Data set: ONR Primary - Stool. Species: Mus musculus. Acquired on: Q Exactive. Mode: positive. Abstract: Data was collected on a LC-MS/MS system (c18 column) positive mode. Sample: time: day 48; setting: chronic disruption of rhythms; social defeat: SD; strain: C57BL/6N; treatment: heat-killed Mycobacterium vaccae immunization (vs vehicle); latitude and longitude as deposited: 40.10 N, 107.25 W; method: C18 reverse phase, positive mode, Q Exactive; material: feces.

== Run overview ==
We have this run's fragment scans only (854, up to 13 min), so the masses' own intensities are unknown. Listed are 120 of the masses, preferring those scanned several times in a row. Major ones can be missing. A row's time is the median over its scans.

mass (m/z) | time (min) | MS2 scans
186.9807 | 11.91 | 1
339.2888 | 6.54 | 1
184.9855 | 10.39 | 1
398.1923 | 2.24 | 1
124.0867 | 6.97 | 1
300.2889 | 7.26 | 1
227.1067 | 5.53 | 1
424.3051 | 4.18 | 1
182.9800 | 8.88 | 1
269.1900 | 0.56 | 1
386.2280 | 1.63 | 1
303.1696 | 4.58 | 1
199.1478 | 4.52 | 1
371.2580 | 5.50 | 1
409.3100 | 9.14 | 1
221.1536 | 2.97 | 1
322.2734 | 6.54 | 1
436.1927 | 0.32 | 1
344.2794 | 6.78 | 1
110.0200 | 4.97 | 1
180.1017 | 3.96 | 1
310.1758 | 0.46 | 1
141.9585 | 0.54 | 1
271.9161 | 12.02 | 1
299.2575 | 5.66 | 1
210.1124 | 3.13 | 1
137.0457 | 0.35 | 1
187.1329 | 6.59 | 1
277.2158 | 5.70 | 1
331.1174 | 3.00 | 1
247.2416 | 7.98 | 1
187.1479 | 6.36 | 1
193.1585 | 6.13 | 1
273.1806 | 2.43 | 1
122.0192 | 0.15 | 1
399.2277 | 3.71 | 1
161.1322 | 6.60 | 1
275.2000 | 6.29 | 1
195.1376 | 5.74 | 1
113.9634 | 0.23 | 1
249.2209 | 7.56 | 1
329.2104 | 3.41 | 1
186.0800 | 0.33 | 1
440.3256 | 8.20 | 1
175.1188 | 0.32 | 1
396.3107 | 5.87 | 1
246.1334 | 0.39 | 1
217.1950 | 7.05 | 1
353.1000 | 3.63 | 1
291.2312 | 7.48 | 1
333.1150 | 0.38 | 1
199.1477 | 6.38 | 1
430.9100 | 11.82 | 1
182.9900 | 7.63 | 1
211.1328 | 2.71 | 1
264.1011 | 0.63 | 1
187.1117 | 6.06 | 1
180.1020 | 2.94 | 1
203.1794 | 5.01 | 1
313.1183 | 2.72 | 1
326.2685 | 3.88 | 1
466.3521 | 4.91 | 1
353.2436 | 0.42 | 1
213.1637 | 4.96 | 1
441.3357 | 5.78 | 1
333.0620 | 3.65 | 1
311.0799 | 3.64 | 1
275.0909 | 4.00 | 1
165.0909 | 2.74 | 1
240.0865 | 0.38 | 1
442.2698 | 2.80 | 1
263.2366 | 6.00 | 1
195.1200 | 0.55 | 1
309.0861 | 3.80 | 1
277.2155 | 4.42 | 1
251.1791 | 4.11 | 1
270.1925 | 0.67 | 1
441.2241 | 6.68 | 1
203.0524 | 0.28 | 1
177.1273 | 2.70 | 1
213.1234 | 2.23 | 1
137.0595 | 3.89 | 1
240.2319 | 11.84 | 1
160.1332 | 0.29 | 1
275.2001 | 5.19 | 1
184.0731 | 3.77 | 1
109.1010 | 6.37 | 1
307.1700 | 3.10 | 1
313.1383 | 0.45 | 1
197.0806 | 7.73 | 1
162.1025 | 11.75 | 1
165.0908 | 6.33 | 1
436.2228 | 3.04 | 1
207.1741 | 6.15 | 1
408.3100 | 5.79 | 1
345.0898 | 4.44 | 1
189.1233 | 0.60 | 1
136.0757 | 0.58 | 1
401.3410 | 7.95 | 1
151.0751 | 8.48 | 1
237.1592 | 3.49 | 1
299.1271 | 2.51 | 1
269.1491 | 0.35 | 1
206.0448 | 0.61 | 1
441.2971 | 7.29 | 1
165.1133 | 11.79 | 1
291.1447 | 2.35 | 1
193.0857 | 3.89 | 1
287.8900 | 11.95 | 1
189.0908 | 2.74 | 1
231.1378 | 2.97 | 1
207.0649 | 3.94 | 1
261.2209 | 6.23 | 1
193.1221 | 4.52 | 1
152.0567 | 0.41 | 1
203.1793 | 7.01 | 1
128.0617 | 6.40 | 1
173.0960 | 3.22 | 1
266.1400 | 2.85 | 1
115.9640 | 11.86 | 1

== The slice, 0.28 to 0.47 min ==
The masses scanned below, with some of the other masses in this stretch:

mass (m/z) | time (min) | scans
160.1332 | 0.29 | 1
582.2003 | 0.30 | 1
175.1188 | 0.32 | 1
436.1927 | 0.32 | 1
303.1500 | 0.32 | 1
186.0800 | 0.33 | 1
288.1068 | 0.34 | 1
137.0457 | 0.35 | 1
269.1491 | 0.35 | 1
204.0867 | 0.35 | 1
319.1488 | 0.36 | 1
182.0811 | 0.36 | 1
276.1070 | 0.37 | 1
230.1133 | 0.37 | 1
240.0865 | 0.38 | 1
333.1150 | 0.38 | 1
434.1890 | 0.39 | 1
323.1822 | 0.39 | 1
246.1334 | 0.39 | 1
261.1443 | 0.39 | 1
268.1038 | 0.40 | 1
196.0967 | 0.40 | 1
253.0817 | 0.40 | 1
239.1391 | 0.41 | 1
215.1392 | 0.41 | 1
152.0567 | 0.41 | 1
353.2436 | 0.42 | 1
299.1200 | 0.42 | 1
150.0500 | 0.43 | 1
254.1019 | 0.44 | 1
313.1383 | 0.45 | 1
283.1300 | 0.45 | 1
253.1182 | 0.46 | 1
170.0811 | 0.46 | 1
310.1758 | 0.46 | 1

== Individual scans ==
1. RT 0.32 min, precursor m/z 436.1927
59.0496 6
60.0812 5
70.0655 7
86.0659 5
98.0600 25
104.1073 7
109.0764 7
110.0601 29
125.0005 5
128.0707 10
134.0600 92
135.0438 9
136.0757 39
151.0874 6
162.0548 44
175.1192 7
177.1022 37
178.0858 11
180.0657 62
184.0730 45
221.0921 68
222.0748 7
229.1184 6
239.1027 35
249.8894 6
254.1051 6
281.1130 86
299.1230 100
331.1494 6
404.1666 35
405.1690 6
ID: Neutral losses: CH4O to 404.1666. Low-mass fragments fit 136.0757 C8H10NO+, 128.0707 C6H10NO2+, 110.0601 C6H8NO+, 109.0764 C6H9N2+, 104.1073 C5H14NO+, 98.0600 C5H8NO+, 70.0655 C4H8N+, 60.0812 C3H10N+, 59.0496 C3H7O+. Often a marker: 136.0757 (tyrosine immonium); isomers are possible. No formula scored well. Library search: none.

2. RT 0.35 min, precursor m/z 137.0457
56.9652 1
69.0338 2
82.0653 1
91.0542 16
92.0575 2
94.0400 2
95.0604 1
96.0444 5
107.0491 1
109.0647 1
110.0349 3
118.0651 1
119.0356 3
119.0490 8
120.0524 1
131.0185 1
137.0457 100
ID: The ion is C5H5N4O+.

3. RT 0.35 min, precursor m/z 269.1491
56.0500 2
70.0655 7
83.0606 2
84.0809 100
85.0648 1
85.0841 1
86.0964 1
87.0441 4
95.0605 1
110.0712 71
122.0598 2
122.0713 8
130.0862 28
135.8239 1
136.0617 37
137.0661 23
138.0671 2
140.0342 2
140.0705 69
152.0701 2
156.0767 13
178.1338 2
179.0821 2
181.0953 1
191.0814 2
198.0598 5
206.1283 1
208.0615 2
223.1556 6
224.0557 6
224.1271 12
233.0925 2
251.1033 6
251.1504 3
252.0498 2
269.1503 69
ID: Ion formula probably C13H21N2O4+. This ion alone may not settle the call.
Assigned peaks:
- 269.1503 C13H21N2O4+ precursor
- 224.1271 C12H18NO3+ loss of CH3NO
- 140.0705 C7H10NO2+ loss of C6H11NO2
- 130.0862 C6H12NO2+ loss of C7H9NO2
- 87.0441 C4H7O2+ loss of C9H14N2O2
- 84.0809 C5H10N+ loss of C8H11NO4
- 70.0655 C4H8N+ loss of C9H13NO4

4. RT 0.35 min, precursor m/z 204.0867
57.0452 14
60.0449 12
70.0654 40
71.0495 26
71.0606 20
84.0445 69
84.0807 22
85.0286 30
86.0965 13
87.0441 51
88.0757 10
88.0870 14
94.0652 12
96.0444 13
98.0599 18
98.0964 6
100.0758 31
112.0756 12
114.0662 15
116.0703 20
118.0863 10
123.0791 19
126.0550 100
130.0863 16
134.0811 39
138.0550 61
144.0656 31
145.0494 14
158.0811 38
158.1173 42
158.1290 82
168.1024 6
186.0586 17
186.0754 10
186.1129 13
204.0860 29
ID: The ion is C8H14NO5+.
Possible structures (probability):
- N-acetylglucosamine, CC(=O)NC1C(O)OC(CO)C(O)C1O as [M+H-H2O]+ 0.20
- CC1=NC2C(O1)OC(CO)C(O)C2O as [M+H]+ 0.08
- N2-Acetyl-aminoadipate, CC(=O)NC(CCCC(=O)O)C(=O)O as [M+H]+ 0.06
- 2-Acetamidoglucal, CC(=O)NC1=COC(CO)C(O)C1O as [M+H]+ 0.05
- CC(=O)NC1C2OCC(O2)C(O)C1O as [M+H]+ 0.04
- other 0.57
Assigned peaks:
- 204.0860 C8H14NO5+ precursor
- 186.0754 C8H12NO4+ loss of H2O
- 158.0811 C7H12NO3+ loss of CH2O2
- 145.0494 C6H9O4+ loss of C2H5NO
- 144.0656 C6H10NO3+ loss of C2H4O2
- 138.0550 C7H8NO2+
- 134.0811 C5H12NO3+ loss of C3H2O2
- 130.0863 C6H12NO2+ loss of C2H2O3
- 126.0550 C6H8NO2+ loss of C2H6O3
- 118.0863 C5H12NO2+ loss of C3H2O3
- 116.0703 C5H10NO2+ loss of C3H4O3
- 112.0756 C6H10NO+ loss of C2H4O4
- 100.0758 C5H10NO+ loss of C3H4O4
- 98.0964 C6H12N+ loss of C2H2O5
- 98.0599 C5H8NO+ loss of C3H6O4
- 96.0444 C5H6NO+ loss of C3H8O4
- 94.0652 C6H8N+ loss of C2H6O5
- 88.0757 C4H10NO+ loss of C4H4O4
- 87.0441 C4H7O2+ loss of C4H7NO3
- 86.0965 C5H12N+ loss of C3H2O5
- 85.0286 C4H5O2+ loss of C4H9NO3
- 84.0807 C5H10N+ loss of C3H4O5
- 84.0445 C4H6NO+ loss of C4H8O4
- 71.0495 C4H7O+ loss of C4H7NO4
- 70.0654 C4H8N+ loss of C4H6O5
- 60.0449 C2H6NO+ loss of C6H8O4

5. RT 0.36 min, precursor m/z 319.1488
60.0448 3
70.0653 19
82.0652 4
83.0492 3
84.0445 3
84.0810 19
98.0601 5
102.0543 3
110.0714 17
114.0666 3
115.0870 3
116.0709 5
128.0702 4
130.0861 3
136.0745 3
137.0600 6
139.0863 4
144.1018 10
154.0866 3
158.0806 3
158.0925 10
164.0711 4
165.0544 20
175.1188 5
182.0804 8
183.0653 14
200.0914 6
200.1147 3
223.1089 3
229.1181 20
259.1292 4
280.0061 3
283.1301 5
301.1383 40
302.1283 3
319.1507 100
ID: Neutral losses: H2O to 301.1383, C2H4O2 to 259.1292, C8H13NO5 to 116.0709. Low-mass fragments fit 158.0925 C6H12N3O2+, 154.0866 C8H12NO2+, 144.1018 C7H14NO2+, 139.0863 C7H11N2O+, 137.0600 C8H9O2+, 130.0861 C6H12NO2+, 116.0709 C5H10NO2+, 115.0870 C5H11N2O+, 110.0714 C5H8N3+, 102.0543 C4H8NO2+, 98.0601 C5H8NO+, 84.0810 C5H10N+, 84.0445 C4H6NO+, 83.0492 C5H7O+, 82.0652 C5H8N+, 70.0653 C4H8N+, 60.0448 C2H6NO+. Often a marker: 110.0714 (histidine immonium), 84.0810 (lysine or pipecolate immonium), 70.0653 (proline immonium); isomers are possible. No formula scored well. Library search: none.

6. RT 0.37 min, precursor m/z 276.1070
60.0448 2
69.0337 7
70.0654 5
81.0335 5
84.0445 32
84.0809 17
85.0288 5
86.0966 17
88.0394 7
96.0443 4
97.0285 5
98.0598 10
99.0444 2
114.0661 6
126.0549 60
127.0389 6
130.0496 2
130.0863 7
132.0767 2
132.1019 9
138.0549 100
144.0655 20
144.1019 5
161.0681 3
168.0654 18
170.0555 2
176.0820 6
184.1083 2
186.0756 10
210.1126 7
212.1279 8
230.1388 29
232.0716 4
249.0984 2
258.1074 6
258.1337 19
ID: Tentatively N-Acetylmuramic Acid, CC(=O)NC1C(O)OC(CO)C(O)C1OC(C)C(=O)O (C11H19NO8, [M+H-H2O]+). Likely class: Organooxygen compounds.
Possible structures (probability):
- N-Acetylmuramic Acid, CC(=O)NC1C(O)OC(CO)C(O)C1OC(C)C(=O)O as [M+H-H2O]+ 0.69
- CC(O)=NC1C2OCC(O2)C(O)C1OC(C)C(=O)O as [M+H]+ 0.17
- other 0.14
Assigned peaks:
- 186.0756 C8H12NO4+ loss of C3H6O3
- 168.0654 C8H10NO3+ loss of C3H8O4
- 144.1019 C7H14NO2+ loss of C4H4O5
- 144.0655 C6H10NO3+ loss of C5H8O4
- 138.0549 C7H8NO2+ loss of C4H10O5
- 132.1019 C6H14NO2+ loss of C5H4O5
- 130.0863 C6H12NO2+ loss of C5H6O5
- 127.0389 C6H7O3+ loss of C5H11NO4
- 126.0549 C6H8NO2+ loss of C5H10O5
- 98.0598 C5H8NO+ loss of C6H10O6
- 97.0285 C5H5O2+ loss of C6H13NO5
- 96.0443 C5H6NO+ loss of C6H12O6
- 88.0394 C3H6NO2+ loss of C8H12O5
- 86.0966 C5H12N+ loss of C6H6O7
- 85.0288 C4H5O2+ loss of C7H13NO5
- 84.0809 C5H10N+ loss of C6H8O7
- 84.0445 C4H6NO+ loss of C7H12O6
- 81.0335 C5H5O+ loss of C6H13NO6
- 70.0654 C4H8N+
- 69.0337 C4H5O+

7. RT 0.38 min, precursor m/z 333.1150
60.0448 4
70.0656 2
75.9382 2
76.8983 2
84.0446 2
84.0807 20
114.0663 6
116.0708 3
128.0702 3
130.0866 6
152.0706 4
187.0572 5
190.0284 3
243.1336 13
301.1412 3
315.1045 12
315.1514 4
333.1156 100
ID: Neutral losses: H2O to 315.1045, C6H10O4 to 187.0572. Low-mass fragments fit 152.0706 C8H10NO2+, 130.0866 C6H12NO2+, 116.0708 C5H10NO2+, 114.0663 C4H8N3O+, 84.0807 C5H10N+, 84.0446 C4H6NO+, 70.0656 C4H8N+, 60.0448 C2H6NO+. Often a marker: 84.0807 (lysine or pipecolate immonium); isomers are possible. No formula scored well. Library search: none.

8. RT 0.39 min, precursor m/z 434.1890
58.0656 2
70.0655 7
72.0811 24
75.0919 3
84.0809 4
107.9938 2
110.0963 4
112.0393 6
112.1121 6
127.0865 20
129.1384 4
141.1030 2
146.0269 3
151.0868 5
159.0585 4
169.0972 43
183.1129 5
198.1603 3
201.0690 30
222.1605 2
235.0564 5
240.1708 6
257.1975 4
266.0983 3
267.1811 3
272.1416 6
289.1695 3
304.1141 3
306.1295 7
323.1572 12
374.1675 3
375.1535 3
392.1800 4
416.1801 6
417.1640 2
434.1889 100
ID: C17H32N5O4S2+; most likely C17H31N5O4S2 as [M+H]+. No structure assigned.
Assigned peaks:
- 434.1889 C17H32N5O4S2+ precursor
- 417.1640 C17H29N4O4S2+ loss of NH3
- 416.1801 C17H30N5O3S2+ loss of H2O
- 374.1675 C15H28N5O2S2+ loss of C2H4O2
- 323.1572 C12H27N4O2S2+ loss of C5H5NO2
- 306.1295 C12H24N3O2S2+ loss of C5H8N2O2
- 304.1141 C12H22N3O2S2+ loss of C5H10N2O2
- 289.1695 C12H25N4O2S+ loss of C5H7NO2S
- 267.1811 C13H23N4O2+ loss of C4H9NO2S2
- 266.0983 C9H20N3O2S2+ loss of C8H12N2O2
- 257.1975 C12H25N4O2+ loss of C5H7NO2S2
- 240.1708 C12H22N3O2+ loss of C5H10N2O2S2
- 235.0564 C8H15N2O2S2+ loss of C9H17N3O2
- 222.1605 C12H20N3O+
- 198.1603 C10H20N3O+
- 183.1129 C9H15N2O2+
- 169.0972 C8H13N2O2+
- 159.0585 C6H11N2OS+
- 151.0868 C8H11N2O+
- 146.0269 C5H8NO2S+
- 141.1030 C7H13N2O+
- 129.1384 C7H17N2+
- 127.0865 C6H11N2O+
- 112.1121 C7H14N+
- 112.0393 C5H6NO2+
- 110.0963 C7H12N+
- 107.9938 C2H6NS2+
- 84.0809 C5H10N+
- 75.0919 C3H11N2+
- 72.0811 C4H10N+
- 70.0655 C4H8N+
- 58.0656 C3H8N+

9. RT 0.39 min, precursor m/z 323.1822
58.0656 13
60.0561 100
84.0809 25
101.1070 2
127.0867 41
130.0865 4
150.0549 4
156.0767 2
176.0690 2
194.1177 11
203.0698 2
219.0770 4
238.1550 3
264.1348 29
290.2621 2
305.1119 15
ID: Ion formula probably C14H23N6O3+.
Assigned peaks:
- 264.1348 C13H18N3O3+ loss of CH5N3
- 219.0770 C11H11N2O3+ loss of C3H12N4
- 194.1177 C11H16NO2+ loss of C3H7N5O
- 130.0865 C6H12NO2+ loss of C8H11N5O
- 127.0867 C6H11N2O+ loss of C8H12N4O2
- 84.0809 C5H10N+
- 58.0656 C3H8N+

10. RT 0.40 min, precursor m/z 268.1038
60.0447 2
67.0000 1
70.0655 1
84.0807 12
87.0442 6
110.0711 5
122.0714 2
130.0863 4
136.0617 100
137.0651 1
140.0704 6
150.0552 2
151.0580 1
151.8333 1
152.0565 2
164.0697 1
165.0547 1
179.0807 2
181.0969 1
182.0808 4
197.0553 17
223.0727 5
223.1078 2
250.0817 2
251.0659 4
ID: Tentatively Adenosine, Nc1ncnc2c1ncn2C1OC(CO)C(O)C1O (C10H13N5O4, [M+H]+).
Possible structures for C10H13N5O4 [M+H]+ (probability):
- Adenosine, Nc1ncnc2c1ncn2C1OC(CO)C(O)C1O 0.69
- other 0.31
Assigned peaks:
- 197.0553 C8H9N2O4+ loss of C2H5N3
- 140.0704 C7H10NO2+ loss of C3H4N4O2
- 136.0617 C5H6N5+ loss of C5H8O4
- 130.0863 C6H12NO2+ loss of C4H2N4O2
- 110.0711 C5H8N3+ loss of C5H6N2O4
- 87.0442 C4H7O2+ loss of C6H7N5O2
- 84.0807 C5H10N+ loss of C5H4N4O4

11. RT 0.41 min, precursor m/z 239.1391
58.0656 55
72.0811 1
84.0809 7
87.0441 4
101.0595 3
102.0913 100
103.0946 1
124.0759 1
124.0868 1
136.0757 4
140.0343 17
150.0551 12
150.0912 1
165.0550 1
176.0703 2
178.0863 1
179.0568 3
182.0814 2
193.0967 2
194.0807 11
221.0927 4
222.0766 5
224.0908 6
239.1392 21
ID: C12H19N2O3+; most likely C12H18N2O3 as [M+H]+. No structure assigned. A better scan would help confirm this.
Assigned peaks:
- 239.1392 C12H19N2O3+ precursor
- 194.0807 C10H12NO3+ loss of C2H7N
- 150.0551 C8H8NO2+ loss of C4H11NO
- 140.0343 C6H6NO3+ loss of C6H13N
- 136.0757 C8H10NO+ loss of C4H9NO2
- 102.0913 C5H12NO+ loss of C7H7NO2
- 84.0809 C5H10N+ loss of C7H9NO3
- 58.0656 C3H8N+ loss of C9H11NO3

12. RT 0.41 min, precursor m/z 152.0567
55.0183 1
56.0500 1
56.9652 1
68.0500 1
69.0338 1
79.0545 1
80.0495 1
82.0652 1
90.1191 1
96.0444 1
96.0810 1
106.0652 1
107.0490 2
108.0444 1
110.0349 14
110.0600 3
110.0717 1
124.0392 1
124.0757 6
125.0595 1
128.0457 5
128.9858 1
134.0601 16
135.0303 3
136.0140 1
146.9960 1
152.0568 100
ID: The ion is C5H6N5O+.

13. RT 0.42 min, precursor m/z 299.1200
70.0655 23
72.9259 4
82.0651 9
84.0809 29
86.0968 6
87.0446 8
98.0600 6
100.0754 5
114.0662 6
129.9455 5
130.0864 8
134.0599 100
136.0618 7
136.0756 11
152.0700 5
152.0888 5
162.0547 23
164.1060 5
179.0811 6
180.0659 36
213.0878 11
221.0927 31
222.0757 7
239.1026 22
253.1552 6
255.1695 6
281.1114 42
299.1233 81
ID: Low-mass fragments fit 136.0756 C8H10NO+, 136.0618 C5H6N5+, 130.0864 C6H12NO2+, 98.0600 C5H8NO+, 87.0446 C4H7O2+, 86.0968 C5H12N+, 84.0809 C5H10N+, 82.0651 C5H8N+, 70.0655 C4H8N+. Often a marker: 84.0809 (lysine or pipecolate immonium), 70.0655 (proline immonium); isomers are possible. Formula candidates: C11H20N2NaO6+, score 0.28. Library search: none.

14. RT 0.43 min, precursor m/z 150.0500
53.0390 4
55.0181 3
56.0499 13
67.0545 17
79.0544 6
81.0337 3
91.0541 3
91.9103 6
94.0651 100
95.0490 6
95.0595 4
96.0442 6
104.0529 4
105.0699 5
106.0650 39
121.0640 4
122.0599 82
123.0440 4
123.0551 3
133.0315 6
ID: Low-mass fragments fit 79.0544 C6H7+. No formula scored well. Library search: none.

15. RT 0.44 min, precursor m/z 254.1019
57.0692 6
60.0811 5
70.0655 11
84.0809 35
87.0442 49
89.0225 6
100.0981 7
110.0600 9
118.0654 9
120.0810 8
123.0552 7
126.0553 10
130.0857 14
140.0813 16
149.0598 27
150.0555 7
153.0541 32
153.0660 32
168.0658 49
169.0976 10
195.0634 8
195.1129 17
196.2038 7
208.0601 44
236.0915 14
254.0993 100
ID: Neutral losses: H2O to 236.0915, C2H6O to 208.0601. Formula candidates: C12H16NO5+, score 0.88. If right, neutral C12H15NO5, [M+H]+. Assuming C12H16NO5+: fragments: 236.0915 C12H14NO4+, 208.0601 C10H10NO4+, 168.0658 C8H10NO3+, 153.0541 C8H9O3+, 150.0555 C8H8NO2+, 149.0598 C9H9O2+, 130.0857 C6H12NO2+, 126.0553 C6H8NO2+, 120.0810 C8H10N+, 118.0654 C8H8N+, 110.0600 C6H8NO+, 89.0225 C3H5O3+, 87.0442 C4H7O2+, 84.0809 C5H10N+, 70.0655 C4H8N+, 60.0811 C3H10N+, 57.0692 C4H9+. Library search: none.

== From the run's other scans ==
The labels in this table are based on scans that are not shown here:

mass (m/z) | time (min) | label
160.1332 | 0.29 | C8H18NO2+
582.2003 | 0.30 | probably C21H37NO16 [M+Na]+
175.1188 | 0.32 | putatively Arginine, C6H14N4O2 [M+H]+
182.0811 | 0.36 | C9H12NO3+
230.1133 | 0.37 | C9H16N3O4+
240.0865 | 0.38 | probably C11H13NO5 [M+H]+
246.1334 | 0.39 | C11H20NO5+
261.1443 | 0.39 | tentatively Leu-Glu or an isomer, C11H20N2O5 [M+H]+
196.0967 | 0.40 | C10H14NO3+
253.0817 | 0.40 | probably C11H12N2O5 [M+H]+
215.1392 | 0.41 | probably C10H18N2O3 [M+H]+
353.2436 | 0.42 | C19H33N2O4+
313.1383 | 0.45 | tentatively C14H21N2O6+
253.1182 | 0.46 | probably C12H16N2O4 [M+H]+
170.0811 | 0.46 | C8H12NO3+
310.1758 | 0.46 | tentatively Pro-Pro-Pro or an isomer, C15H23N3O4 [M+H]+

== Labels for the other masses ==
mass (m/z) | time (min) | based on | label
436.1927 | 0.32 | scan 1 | unknown
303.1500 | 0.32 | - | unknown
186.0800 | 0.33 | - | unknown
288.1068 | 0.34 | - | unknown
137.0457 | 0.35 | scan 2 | probably C5H5N4O+
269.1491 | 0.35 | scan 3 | tentatively C13H21N2O4+
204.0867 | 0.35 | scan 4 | C8H14NO5+
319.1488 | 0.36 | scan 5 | unknown
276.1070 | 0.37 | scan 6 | tentatively N-Acetylmuramic Acid, C11H19NO8 [M+H-H2O]+
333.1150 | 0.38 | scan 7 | unknown
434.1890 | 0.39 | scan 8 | probably C17H31N5O4S2 [M+H]+
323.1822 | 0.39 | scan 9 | tentatively C14H23N6O3+
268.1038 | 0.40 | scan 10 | tentatively Adenosine, C10H13N5O4 [M+H]+
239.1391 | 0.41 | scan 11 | probably C12H18N2O3 [M+H]+
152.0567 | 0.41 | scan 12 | probably C5H6N5O+
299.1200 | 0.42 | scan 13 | unknown
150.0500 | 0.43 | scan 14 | unknown
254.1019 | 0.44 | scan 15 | unknown
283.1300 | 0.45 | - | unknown